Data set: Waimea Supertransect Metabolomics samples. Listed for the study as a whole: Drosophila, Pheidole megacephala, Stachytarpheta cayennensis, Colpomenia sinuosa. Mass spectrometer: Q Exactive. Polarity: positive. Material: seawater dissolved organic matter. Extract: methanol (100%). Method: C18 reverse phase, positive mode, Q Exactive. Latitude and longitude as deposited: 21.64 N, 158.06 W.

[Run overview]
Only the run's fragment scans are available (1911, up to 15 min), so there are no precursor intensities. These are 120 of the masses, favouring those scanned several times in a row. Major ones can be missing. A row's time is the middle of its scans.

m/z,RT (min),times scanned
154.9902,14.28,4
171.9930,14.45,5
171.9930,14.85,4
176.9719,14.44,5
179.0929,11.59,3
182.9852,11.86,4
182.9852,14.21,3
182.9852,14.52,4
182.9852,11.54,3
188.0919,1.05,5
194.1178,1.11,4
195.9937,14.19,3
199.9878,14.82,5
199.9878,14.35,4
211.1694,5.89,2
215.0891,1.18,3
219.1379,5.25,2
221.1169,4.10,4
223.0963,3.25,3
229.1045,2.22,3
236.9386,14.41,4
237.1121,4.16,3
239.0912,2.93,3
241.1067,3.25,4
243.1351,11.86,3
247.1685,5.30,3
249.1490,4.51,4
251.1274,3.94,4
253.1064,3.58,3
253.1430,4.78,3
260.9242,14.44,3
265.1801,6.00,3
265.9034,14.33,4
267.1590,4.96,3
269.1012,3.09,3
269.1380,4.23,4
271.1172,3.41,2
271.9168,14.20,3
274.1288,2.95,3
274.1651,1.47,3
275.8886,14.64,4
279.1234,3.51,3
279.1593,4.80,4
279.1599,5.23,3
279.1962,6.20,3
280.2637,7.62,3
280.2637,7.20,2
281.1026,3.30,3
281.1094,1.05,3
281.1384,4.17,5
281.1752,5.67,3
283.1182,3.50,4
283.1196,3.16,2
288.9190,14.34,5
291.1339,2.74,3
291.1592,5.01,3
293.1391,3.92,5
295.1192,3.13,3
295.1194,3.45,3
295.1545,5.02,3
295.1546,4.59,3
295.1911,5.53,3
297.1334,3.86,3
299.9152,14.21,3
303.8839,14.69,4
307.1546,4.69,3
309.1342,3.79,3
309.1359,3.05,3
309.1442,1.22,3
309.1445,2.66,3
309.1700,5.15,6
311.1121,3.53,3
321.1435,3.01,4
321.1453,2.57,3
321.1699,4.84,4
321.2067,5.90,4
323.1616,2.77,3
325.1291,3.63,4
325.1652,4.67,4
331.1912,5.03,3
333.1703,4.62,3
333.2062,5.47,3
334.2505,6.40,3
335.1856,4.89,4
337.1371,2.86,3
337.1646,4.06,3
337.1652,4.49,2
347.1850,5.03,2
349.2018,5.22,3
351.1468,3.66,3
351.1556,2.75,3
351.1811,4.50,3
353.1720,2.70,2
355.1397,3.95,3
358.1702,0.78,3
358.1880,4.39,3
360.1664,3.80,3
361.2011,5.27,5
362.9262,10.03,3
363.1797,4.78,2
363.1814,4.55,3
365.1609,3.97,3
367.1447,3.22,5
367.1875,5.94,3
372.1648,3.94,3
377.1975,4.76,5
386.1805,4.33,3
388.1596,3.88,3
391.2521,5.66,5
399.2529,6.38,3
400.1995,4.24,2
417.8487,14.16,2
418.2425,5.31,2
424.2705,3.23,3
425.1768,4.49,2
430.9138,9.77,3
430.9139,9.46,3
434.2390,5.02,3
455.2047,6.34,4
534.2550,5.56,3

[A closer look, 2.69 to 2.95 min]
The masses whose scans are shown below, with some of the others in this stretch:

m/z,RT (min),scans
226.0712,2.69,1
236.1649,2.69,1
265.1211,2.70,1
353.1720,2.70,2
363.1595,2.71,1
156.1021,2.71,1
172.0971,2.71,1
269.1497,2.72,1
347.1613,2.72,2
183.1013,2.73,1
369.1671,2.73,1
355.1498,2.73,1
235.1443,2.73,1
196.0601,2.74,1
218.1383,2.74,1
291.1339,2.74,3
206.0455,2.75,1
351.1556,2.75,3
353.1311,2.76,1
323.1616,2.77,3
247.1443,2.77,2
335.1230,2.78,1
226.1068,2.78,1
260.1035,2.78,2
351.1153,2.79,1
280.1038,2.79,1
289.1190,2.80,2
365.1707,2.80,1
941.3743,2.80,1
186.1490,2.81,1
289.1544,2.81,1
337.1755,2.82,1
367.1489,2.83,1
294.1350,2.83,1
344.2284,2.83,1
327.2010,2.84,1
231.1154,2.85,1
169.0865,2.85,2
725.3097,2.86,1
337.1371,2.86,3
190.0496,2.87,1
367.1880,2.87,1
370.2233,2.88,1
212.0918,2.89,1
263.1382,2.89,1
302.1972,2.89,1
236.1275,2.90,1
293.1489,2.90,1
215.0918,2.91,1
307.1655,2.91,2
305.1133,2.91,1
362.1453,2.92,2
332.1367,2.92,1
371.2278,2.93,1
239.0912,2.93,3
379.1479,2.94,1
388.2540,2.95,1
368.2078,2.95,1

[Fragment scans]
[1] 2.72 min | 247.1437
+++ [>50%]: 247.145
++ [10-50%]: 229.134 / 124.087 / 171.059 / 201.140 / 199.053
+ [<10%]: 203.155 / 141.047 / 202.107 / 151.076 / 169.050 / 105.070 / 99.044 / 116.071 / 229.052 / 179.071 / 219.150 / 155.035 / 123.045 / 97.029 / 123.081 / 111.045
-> The ion is C14H19N2O2+. A better scan would help confirm this.

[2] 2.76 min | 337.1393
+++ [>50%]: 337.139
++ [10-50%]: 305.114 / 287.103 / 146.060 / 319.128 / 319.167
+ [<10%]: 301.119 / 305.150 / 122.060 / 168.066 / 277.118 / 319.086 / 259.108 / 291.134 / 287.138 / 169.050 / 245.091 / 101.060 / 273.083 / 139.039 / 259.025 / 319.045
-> The ion is C16H21N2O6+. (p = 0.92).
Peak assignments:
  m/z 101.060 C5H9O2+
  m/z 122.060 C7H8NO+
  m/z 139.039 C7H7O3+ (loss of C9H14N2O3)
  m/z 146.060 C9H8NO+ (loss of C7H13NO5)
  m/z 168.066 C8H10NO3+ (loss of C8H11NO3)
  m/z 169.050 C8H9O4+ (loss of C8H12N2O2)
  m/z 259.108 C14H15N2O3+ (loss of C2H6O3)
  m/z 277.118 C14H17N2O4+ (loss of C2H4O2)
  m/z 287.103 C15H15N2O4+
  m/z 291.134 C15H19N2O4+ (loss of CH2O2)
  m/z 301.119 C16H17N2O4+ (loss of 2 H2O)
  m/z 305.114 C15H17N2O5+ (loss of CH4O)
  m/z 337.139 C16H21N2O6+ (precursor)

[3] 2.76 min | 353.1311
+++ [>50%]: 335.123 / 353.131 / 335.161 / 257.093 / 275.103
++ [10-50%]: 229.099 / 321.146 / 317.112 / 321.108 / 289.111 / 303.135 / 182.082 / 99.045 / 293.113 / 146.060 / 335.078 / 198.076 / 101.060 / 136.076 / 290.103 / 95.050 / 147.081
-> Mass differences fit 2 H2O to 317.112. Small ions: 101.060 C5H9O2+, 99.045 C5H7O2+, 95.050 C6H7O+.

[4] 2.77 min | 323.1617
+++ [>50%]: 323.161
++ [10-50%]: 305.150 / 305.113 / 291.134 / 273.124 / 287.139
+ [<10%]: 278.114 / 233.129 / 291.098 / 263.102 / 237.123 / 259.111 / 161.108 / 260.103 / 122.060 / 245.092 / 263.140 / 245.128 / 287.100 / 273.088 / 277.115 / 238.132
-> Best ion formula, uncertain: C16H23N2O5+. (p = 0.59).
Peak assignments:
  m/z 122.060 C7H8NO+
  m/z 161.108 C10H13N2+ (loss of C6H10O5)
  m/z 233.129 C13H17N2O2+ (loss of C3H6O3)
  m/z 237.123 C12H17N2O3+ (loss of C4H6O2)
  m/z 245.128 C14H17N2O2+ (loss of C2H6O3)
  m/z 263.140 C14H19N2O3+ (loss of C2H4O2)
  m/z 273.124 C15H17N2O3+
  m/z 287.139 C16H19N2O3+ (loss of 2 H2O)
  m/z 291.134 C15H19N2O4+ (loss of CH4O)
  m/z 305.150 C16H21N2O4+ (loss of H2O)
  m/z 323.161 C16H23N2O5+ (precursor)

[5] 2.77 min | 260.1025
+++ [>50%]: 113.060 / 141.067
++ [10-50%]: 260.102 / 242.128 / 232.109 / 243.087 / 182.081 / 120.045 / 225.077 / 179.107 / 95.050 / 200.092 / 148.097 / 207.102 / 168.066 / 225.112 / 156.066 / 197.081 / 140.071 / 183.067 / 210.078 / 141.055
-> Mass differences fit CO to 232.109. Small ions: 156.066 C7H10NO3+, 148.097 C6H14NO3+, 141.067 C6H9N2O2+, 141.055 C7H9O3+, 140.071 C7H10NO2+, 113.060 C6H9O2+, 95.050 C6H7O+.

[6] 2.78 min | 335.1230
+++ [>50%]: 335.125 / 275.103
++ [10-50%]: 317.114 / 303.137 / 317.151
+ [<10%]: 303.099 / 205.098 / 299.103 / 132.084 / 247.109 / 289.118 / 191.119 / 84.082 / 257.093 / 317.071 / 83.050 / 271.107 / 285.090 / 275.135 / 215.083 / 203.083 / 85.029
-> Best ion formula, uncertain: C16H19N2O6+. Another ion of the same compound would help confirm this. (p = 0.58).
Peak assignments:
  m/z 83.050 C5H7O+
  m/z 84.082 C5H10N+
  m/z 191.119 C11H15N2O+ (loss of C5H4O5)
  m/z 203.083 C11H11N2O2+ (loss of C5H8O4)
  m/z 205.098 C11H13N2O2+ (loss of C5H6O4)
  m/z 215.083 C12H11N2O2+ (loss of C4H8O4)
  m/z 247.109 C13H15N2O3+ (loss of C3H4O3)
  m/z 257.093 C14H13N2O3+ (loss of C2H6O3)
  m/z 275.103 C14H15N2O4+ (loss of C2H4O2)
  m/z 299.103 C16H15N2O4+ (loss of 2 H2O)
  m/z 303.099 C15H15N2O5+ (loss of CH4O)
  m/z 317.114 C16H17N2O5+ (loss of H2O)
  m/z 335.125 C16H19N2O6+ (precursor)

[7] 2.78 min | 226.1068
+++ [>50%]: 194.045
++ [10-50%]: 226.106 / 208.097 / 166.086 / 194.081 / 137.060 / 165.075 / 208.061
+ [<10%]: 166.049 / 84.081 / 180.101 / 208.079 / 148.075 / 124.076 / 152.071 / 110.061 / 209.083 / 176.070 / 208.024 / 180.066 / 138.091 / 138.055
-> The ion is C11H16NO4+. A better scan would help confirm this.

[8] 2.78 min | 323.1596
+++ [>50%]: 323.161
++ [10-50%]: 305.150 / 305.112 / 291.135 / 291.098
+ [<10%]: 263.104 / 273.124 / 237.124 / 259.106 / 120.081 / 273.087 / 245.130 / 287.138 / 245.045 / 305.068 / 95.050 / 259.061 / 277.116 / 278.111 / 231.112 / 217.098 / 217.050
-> Best ion formula, uncertain: C16H23N2O5+. (p = 0.59).
Peak assignments:
  m/z 95.050 C6H7O+
  m/z 120.081 C8H10N+
  m/z 217.098 C12H13N2O2+ (loss of C4H10O3)
  m/z 237.124 C12H17N2O3+ (loss of C4H6O2)
  m/z 245.130 C14H17N2O2+ (loss of C2H6O3)
  m/z 263.104 C13H15N2O4+ (loss of C3H8O)
  m/z 273.124 C15H17N2O3+
  m/z 291.135 C15H19N2O4+ (loss of CH4O)
  m/z 305.150 C16H21N2O4+ (loss of H2O)
  m/z 323.161 C16H23N2O5+ (precursor)

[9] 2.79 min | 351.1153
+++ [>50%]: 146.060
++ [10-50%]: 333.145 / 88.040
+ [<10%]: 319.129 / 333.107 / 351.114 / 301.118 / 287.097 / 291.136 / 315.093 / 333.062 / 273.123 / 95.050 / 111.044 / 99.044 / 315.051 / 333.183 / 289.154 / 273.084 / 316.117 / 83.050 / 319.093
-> Candidate ion formulas, none certain: C14H20N2NaO7+ 0.22; C20H19N2O2S+ 0.18. Small ions: 88.040 C3H6NO2+.

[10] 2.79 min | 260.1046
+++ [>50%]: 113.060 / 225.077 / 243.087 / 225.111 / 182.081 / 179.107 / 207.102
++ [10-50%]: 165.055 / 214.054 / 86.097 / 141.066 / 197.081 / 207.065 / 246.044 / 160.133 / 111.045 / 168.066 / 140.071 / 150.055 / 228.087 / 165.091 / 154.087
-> Small ions: 154.087 C8H12NO2+, 141.066 C6H9N2O2+, 113.060 C6H9O2+, 111.045 C6H7O2+, 86.097 C5H12N+.

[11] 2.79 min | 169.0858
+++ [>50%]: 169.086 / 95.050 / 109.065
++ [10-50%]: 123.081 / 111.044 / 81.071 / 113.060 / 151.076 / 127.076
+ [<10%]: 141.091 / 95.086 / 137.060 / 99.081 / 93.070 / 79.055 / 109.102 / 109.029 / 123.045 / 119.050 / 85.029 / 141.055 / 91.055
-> The ion is C9H13O3+. (p = 1.00).
Peak assignments:
  m/z 79.055 C6H7+ (loss of C3H6O3)
  m/z 81.071 C6H9+ (loss of C3H4O3)
  m/z 85.029 C4H5O2+ (loss of C5H8O)
  m/z 91.055 C7H7+ (loss of C2H6O3)
  m/z 93.070 C7H9+ (loss of C2H4O3)
  m/z 95.050 C6H7O+ (loss of C3H6O2)
  m/z 95.086 C7H11+ (loss of C2H2O3)
  m/z 99.081 C6H11O+ (loss of C3H2O2)
  m/z 109.029 C6H5O2+ (loss of C3H8O)
  m/z 109.065 C7H9O+ (loss of C2H4O2)
  m/z 111.044 C6H7O2+ (loss of C3H6O)
  m/z 113.060 C6H9O2+ (loss of C3H4O)
  m/z 119.050 C8H7O+
  m/z 123.045 C7H7O2+ (loss of C2H6O)
  m/z 123.081 C8H11O+ (loss of CH2O2)
  m/z 127.076 C7H11O2+ (loss of C2H2O)
  m/z 137.060 C8H9O2+ (loss of CH4O)
  m/z 141.055 C7H9O3+ (loss of C2H4)
  m/z 141.091 C8H13O2+ (loss of CO)
  m/z 151.076 C9H11O2+ (loss of H2O)
  m/z 169.086 C9H13O3+ (precursor)

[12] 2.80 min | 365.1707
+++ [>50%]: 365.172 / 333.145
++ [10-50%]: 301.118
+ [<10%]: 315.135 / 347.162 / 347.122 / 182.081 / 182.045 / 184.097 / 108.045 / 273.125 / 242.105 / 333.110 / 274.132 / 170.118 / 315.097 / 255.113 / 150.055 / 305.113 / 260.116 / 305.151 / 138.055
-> The ion is C18H25N2O6+. (p = 0.91).
Peak assignments:
  m/z 108.045 C6H6NO+
  m/z 182.045 C8H8NO4+ (loss of C10H17NO2)
  m/z 182.081 C9H12NO3+ (loss of C9H13NO3)
  m/z 184.097 C9H14NO3+ (loss of C9H11NO3)
  m/z 273.125 C15H17N2O3+ (loss of C3H8O3)
  m/z 301.118 C16H17N2O4+
  m/z 315.135 C17H19N2O4+
  m/z 333.145 C17H21N2O5+ (loss of CH4O)
  m/z 347.162 C18H23N2O5+ (loss of H2O)
  m/z 365.172 C18H25N2O6+ (precursor)

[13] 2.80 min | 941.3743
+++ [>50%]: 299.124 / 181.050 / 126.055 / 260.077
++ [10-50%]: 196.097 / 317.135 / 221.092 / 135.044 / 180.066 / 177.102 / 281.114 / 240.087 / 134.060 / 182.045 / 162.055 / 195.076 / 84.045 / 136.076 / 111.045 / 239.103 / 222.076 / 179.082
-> Small ions: 136.076 C8H10NO+, 111.045 C6H7O2+, 84.045 C4H6NO+.

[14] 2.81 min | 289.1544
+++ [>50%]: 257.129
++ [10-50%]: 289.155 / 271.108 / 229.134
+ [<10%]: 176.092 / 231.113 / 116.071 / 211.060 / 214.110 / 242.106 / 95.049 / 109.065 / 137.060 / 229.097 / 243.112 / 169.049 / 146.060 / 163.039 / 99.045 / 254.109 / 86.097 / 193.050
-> The ion is C16H21N2O3+. (p = 1.00).
Peak assignments:
  m/z 229.134 C14H17N2O+ (loss of C2H4O2)
  m/z 257.129 C15H17N2O2+ (loss of CH4O)
  m/z 289.155 C16H21N2O3+ (precursor)

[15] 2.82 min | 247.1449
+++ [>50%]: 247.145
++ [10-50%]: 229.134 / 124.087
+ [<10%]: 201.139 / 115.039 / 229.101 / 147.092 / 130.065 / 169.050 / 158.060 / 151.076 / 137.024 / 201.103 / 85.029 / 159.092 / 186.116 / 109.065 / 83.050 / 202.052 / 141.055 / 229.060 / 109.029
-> Best ion formula, uncertain: C14H19N2O2+. A better scan would help confirm this. (p = 0.73).
Peak assignments:
  m/z 83.050 C5H7O+ (loss of C9H12N2O)
  m/z 85.029 C4H5O2+ (loss of C10H14N2)
  m/z 109.029 C6H5O2+ (loss of C8H14N2)
  m/z 109.065 C7H9O+ (loss of C7H10N2O)
  m/z 130.065 C9H8N+ (loss of C5H11NO2)
  m/z 147.092 C9H11N2+ (loss of C5H8O2)
  m/z 151.076 C9H11O2+ (loss of C5H8N2)
  m/z 158.060 C10H8NO+ (loss of C4H11NO)
  m/z 159.092 C10H11N2+ (loss of C4H8O2)
  m/z 201.103 C12H13N2O+ (loss of C2H6O)
  m/z 201.139 C13H17N2+ (loss of CH2O2)
  m/z 229.134 C14H17N2O+ (loss of H2O)
  m/z 247.145 C14H19N2O2+ (precursor)

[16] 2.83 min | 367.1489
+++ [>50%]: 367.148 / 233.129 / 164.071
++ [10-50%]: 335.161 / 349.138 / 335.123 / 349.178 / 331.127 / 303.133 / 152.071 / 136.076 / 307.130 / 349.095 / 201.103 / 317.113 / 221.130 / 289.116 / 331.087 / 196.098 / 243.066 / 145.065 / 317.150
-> Best ion formula, uncertain: C17H23N2O7+. A better scan would help confirm this. (p = 0.73).
Peak assignments:
  m/z 136.076 C8H10NO+
  m/z 145.065 C10H9O+
  m/z 152.071 C8H10NO2+
  m/z 164.071 C9H10NO2+
  m/z 196.098 C10H14NO3+ (loss of C7H9NO4)
  m/z 201.103 C12H13N2O+ (loss of C5H10O6)
  m/z 221.130 C12H17N2O2+ (loss of C5H6O5)
  m/z 233.129 C13H17N2O2+ (loss of C4H6O5)
  m/z 243.066 C14H11O4+
  m/z 289.116 C12H19NO7+•
  m/z 303.133 C13H21NO7+•
  m/z 307.130 C15H19N2O5+ (loss of C2H4O2)
  m/z 367.148 C17H23N2O7+ (precursor)

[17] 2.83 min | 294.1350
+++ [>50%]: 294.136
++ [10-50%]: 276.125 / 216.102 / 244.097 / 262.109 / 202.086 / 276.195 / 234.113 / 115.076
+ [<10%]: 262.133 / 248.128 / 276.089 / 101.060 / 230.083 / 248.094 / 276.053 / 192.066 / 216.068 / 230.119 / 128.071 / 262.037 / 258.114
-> Best ion formula, uncertain: C15H20NO5+. (p = 0.80).
Peak assignments:
  m/z 101.060 C5H9O2+ (loss of C10H11NO3)
  m/z 115.076 C6H11O2+ (loss of C9H9NO3)
  m/z 128.071 C6H10NO2+ (loss of C9H10O3)
  m/z 192.066 C10H10NO3+ (loss of C5H10O2)
  m/z 202.086 C12H12NO2+ (loss of C3H8O3)
  m/z 216.102 C13H14NO2+ (loss of C2H6O3)
  m/z 230.083 C13H12NO3+
  m/z 230.119 C14H16NO2+ (loss of CH2O2 + H2O)
  m/z 234.113 C13H16NO3+ (loss of C2H4O2)
  m/z 244.097 C14H14NO3+
  m/z 258.114 C15H16NO3+ (loss of 2 H2O)
  m/z 262.109 C14H16NO4+ (loss of CH4O)
  m/z 276.125 C15H18NO4+ (loss of H2O)
  m/z 294.136 C15H20NO5+ (precursor)

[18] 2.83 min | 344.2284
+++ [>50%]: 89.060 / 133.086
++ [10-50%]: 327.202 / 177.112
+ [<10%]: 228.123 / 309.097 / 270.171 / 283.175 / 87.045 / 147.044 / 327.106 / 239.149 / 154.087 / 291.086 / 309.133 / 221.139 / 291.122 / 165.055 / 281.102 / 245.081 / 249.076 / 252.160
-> heptaethylene glycol, OCCOCCOCCOCCOCCOCCOCCO; C14H30O8, [M+NH4]+. No standard was run. (p = 0.93).
Ranked candidates for C14H30O8 [M+NH4]+:
  heptaethylene glycol, OCCOCCOCCOCCOCCOCCOCCO, p=0.93
  not listed, p=0.07
Peak assignments:
  m/z 89.060 C4H9O2+ from *CCOCCO
  m/z 133.086 C6H13O3+ from *CCOCCOCCO
  m/z 177.112 C8H17O4+ from *CCOCCOCCOCCO
  m/z 228.123 C11H18NO4+
  m/z 327.202 C14H31O8+ (loss of NH3)

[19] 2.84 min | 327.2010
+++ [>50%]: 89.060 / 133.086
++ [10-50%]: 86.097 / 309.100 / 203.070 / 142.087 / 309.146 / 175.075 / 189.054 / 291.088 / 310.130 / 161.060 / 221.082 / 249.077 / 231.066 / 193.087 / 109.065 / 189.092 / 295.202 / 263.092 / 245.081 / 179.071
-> Comes out with scan 18, and the two masses fit one molecule, C14H30O8, as [M+NH4]+ there and [M+H]+ here. Without that clue: Small ions: 142.087 C7H12NO2+, 109.065 C7H9O+, 89.060 C4H9O2+, 86.097 C5H12N+.

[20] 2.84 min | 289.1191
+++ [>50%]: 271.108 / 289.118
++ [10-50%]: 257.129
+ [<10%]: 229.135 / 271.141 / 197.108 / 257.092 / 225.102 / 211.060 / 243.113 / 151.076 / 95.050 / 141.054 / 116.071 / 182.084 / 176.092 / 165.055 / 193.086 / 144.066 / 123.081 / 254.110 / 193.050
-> Ion C15H17N2O4+, likely [M+H]+ of C15H16N2O4; structure open. A better scan would help confirm this. (p = 0.73).
Peak assignments:
  m/z 271.108 C15H15N2O3+ (loss of H2O)
  m/z 289.118 C15H17N2O4+ (precursor)

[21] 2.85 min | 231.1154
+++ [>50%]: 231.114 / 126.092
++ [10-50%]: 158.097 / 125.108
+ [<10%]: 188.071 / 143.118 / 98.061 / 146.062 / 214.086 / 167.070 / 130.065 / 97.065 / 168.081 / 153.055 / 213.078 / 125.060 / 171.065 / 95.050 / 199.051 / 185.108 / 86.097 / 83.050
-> Small ions: 143.118 C7H15N2O+, 125.108 C7H13N2+, 125.060 C7H9O2+, 98.061 C5H8NO+, 97.065 C6H9O+.

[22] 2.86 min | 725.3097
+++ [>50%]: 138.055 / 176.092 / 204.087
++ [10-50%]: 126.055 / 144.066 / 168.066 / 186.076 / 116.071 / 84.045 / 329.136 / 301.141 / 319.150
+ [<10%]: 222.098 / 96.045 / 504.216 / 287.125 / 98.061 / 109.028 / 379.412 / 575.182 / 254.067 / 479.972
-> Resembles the [M+H]+ spectrum of (NAG)(NAM)-Ae (CC(=O)NC1C(OC2C(CO)OC(O)C(NC(C)=O)C2OC(C)C(=O)NC(C)C(=O)NC(CCC(=O)O)C(=O)O)OC(CO)C(O)C1O, m/z 697.2774); the precursor differs by +C2H4. Ion C29H49N4O17+, neutral C29H48N4O17. The scaffold is a hypothesis.
Peak assignments:
  m/z 84.045 C4H6NO+
  m/z 116.071 C5H10NO2+
  m/z 126.055 C6H8NO2+
  m/z 138.055 C7H8NO2+
  m/z 144.066 C6H10NO3+
  m/z 168.066 C8H10NO3+
  m/z 176.092 C7H14NO4+
  m/z 186.076 C8H12NO4+
  m/z 204.087 C8H14NO5+
  m/z 301.141 C13H21N2O6+
  m/z 329.136 C14H21N2O7+

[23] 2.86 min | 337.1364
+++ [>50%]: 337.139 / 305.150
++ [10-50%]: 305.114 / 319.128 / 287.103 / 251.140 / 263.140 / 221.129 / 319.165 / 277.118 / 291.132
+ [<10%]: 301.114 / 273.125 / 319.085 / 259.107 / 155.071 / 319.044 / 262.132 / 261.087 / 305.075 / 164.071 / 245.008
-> Probably not a sample metabolite as such: calcium adduct ion, CaC8H26N4O6Na+. (p = 0.56)

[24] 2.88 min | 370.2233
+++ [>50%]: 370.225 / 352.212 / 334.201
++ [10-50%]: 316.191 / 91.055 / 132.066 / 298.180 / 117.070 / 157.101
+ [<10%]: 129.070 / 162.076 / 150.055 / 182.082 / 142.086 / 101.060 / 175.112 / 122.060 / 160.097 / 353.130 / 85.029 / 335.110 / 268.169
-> Formula only (level 4): C19H31NO6, [M+H]+.
Peak assignments:
  m/z 85.029 C4H5O2+
  m/z 91.055 C7H7+
  m/z 101.060 C5H9O2+
  m/z 117.070 C9H9+
  m/z 122.060 C7H8NO+
  m/z 129.070 C10H9+
  m/z 132.066 C5H10NO3+
  m/z 142.086 C7H12NO2+
  m/z 150.055 C8H8NO2+
  m/z 157.101 C12H13+
  m/z 160.097 C7H14NO3+
  m/z 162.076 C6H12NO4+
  m/z 175.112 C12H15O+ (loss of C7H17NO5)
  m/z 182.082 C9H12NO3+ (loss of C10H20O3)
  m/z 298.180 C16H26O5+•
  m/z 316.191 C19H26NO3+ (loss of 3 H2O)
  m/z 334.201 C19H28NO4+ (loss of 2 H2O)
  m/z 352.212 C19H30NO5+ (loss of H2O)
  m/z 370.225 C19H32NO6+ (precursor)

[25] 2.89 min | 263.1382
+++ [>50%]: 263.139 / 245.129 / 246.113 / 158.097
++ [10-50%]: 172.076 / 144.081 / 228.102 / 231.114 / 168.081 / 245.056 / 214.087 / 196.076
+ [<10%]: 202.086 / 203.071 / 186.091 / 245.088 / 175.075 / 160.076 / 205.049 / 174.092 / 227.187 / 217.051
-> The ion is C14H19N2O3+. (p = 1.00).
Peak assignments:
  m/z 144.081 C10H10N+ (loss of C4H9NO3)
  m/z 158.097 C11H12N+ (loss of C3H7NO3)
  m/z 160.076 C10H10NO+ (loss of C4H9NO2)
  m/z 168.081 C12H10N+
  m/z 172.076 C11H10NO+ (loss of C3H9NO2)
  m/z 174.092 C11H12NO+ (loss of C3H7NO2)
  m/z 186.091 C12H12NO+ (loss of C2H7NO2)
  m/z 196.076 C13H10NO+
  m/z 202.086 C12H12NO2+ (loss of C2H7NO)
  m/z 203.071 C12H11O3+ (loss of C2H8N2)
  m/z 214.087 C13H12NO2+
  m/z 228.102 C14H14NO2+ (loss of H2O + NH3)
  m/z 231.114 C13H15N2O2+ (loss of CH4O)
  m/z 245.129 C14H17N2O2+ (loss of H2O)
  m/z 246.113 C14H16NO3+ (loss of NH3)
  m/z 263.139 C14H19N2O3+ (precursor)

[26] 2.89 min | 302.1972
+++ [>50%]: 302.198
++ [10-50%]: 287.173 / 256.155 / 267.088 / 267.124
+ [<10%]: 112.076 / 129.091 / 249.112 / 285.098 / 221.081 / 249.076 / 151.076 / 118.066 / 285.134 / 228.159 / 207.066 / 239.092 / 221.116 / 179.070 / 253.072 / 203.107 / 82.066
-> Small ions: 112.076 C6H10NO+, 82.066 C5H8N+.

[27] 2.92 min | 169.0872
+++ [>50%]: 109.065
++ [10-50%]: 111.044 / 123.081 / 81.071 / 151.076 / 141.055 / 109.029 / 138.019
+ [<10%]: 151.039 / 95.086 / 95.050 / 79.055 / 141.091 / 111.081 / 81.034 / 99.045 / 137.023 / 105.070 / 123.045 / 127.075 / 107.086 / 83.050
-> Small ions: 123.081 C8H11O+, 123.045 C7H7O2+, 111.081 C7H11O+, 111.044 C6H7O2+, 109.065 C7H9O+, 109.029 C6H5O2+, 105.070 C8H9+, 99.045 C5H7O2+, 95.086 C7H11+, 95.050 C6H7O+, 81.071 C6H9+, 81.034 C5H5O+, 79.055 C6H7+.

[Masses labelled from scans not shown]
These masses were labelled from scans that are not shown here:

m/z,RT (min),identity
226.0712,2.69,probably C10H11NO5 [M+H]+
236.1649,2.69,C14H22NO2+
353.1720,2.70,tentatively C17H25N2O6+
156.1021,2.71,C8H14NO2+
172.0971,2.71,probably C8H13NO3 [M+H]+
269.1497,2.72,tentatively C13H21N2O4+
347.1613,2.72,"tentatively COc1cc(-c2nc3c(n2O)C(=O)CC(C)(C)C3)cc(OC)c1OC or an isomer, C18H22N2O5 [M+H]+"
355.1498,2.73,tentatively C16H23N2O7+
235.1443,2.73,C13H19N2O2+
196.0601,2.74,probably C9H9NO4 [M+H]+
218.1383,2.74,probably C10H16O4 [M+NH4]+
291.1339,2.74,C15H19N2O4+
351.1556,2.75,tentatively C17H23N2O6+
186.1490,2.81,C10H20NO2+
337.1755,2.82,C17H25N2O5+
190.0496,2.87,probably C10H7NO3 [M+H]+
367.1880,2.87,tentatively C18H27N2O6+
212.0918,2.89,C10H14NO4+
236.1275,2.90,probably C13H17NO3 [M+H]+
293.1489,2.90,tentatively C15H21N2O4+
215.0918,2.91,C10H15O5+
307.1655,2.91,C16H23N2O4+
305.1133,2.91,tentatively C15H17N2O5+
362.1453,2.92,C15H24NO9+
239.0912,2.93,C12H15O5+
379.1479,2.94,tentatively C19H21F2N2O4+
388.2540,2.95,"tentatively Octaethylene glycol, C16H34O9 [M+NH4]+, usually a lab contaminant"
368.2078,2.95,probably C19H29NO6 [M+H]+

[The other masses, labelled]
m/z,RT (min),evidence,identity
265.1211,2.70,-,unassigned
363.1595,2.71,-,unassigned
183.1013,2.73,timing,probably [M+H-H2O]+ of the molecule that gives 218.1383 (C10H16O4)
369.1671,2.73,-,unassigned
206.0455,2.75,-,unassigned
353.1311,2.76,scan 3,unassigned
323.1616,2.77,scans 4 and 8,tentatively C16H23N2O5+
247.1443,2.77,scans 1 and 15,probably C14H19N2O2+
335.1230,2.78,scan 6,tentatively C16H19N2O6+
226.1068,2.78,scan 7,probably C11H16NO4+
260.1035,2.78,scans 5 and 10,unassigned
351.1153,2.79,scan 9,unassigned
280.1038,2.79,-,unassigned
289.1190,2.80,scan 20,probably C15H16N2O4 [M+H]+
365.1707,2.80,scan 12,C18H25N2O6+
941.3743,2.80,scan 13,unassigned
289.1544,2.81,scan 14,C16H21N2O3+
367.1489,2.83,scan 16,tentatively C17H23N2O7+
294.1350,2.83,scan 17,tentatively C15H20NO5+
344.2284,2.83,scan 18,"heptaethylene glycol, C14H30O8 [M+NH4]+, usually a lab contaminant"
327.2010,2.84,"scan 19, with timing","probably [M+H]+ of the molecule that gives 344.2284 (heptaethylene glycol), usually a lab contaminant"
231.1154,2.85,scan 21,unassigned
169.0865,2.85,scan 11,C9H13O3+
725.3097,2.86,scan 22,probably C29H48N4O17 [M+H]+
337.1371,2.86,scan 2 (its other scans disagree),C16H21N2O6+
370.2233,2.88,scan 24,probably C19H31NO6 [M+H]+
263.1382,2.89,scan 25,C14H19N2O3+
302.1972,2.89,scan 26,unassigned
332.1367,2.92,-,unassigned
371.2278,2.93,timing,"probably [M+H]+ of the molecule that gives 388.2540 (tentatively Octaethylene glycol), usually a lab contaminant"

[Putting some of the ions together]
- At 2.74 min, 2 masses probably come from one molecule, C10H16O4: 218.1383 [M+NH4]+ and 183.1013 [M+H-H2O]+.
- At 2.83 min, 2 masses probably come from one molecule, heptaethylene glycol (C14H30O8), usually a lab contaminant: 344.2284 [M+NH4]+ and 327.2010 [M+H]+.
- At 2.95 min, 2 masses probably come from one molecule, tentatively Octaethylene glycol (C16H34O9), usually a lab contaminant: 388.2540 [M+NH4]+ and 371.2278 [M+H]+.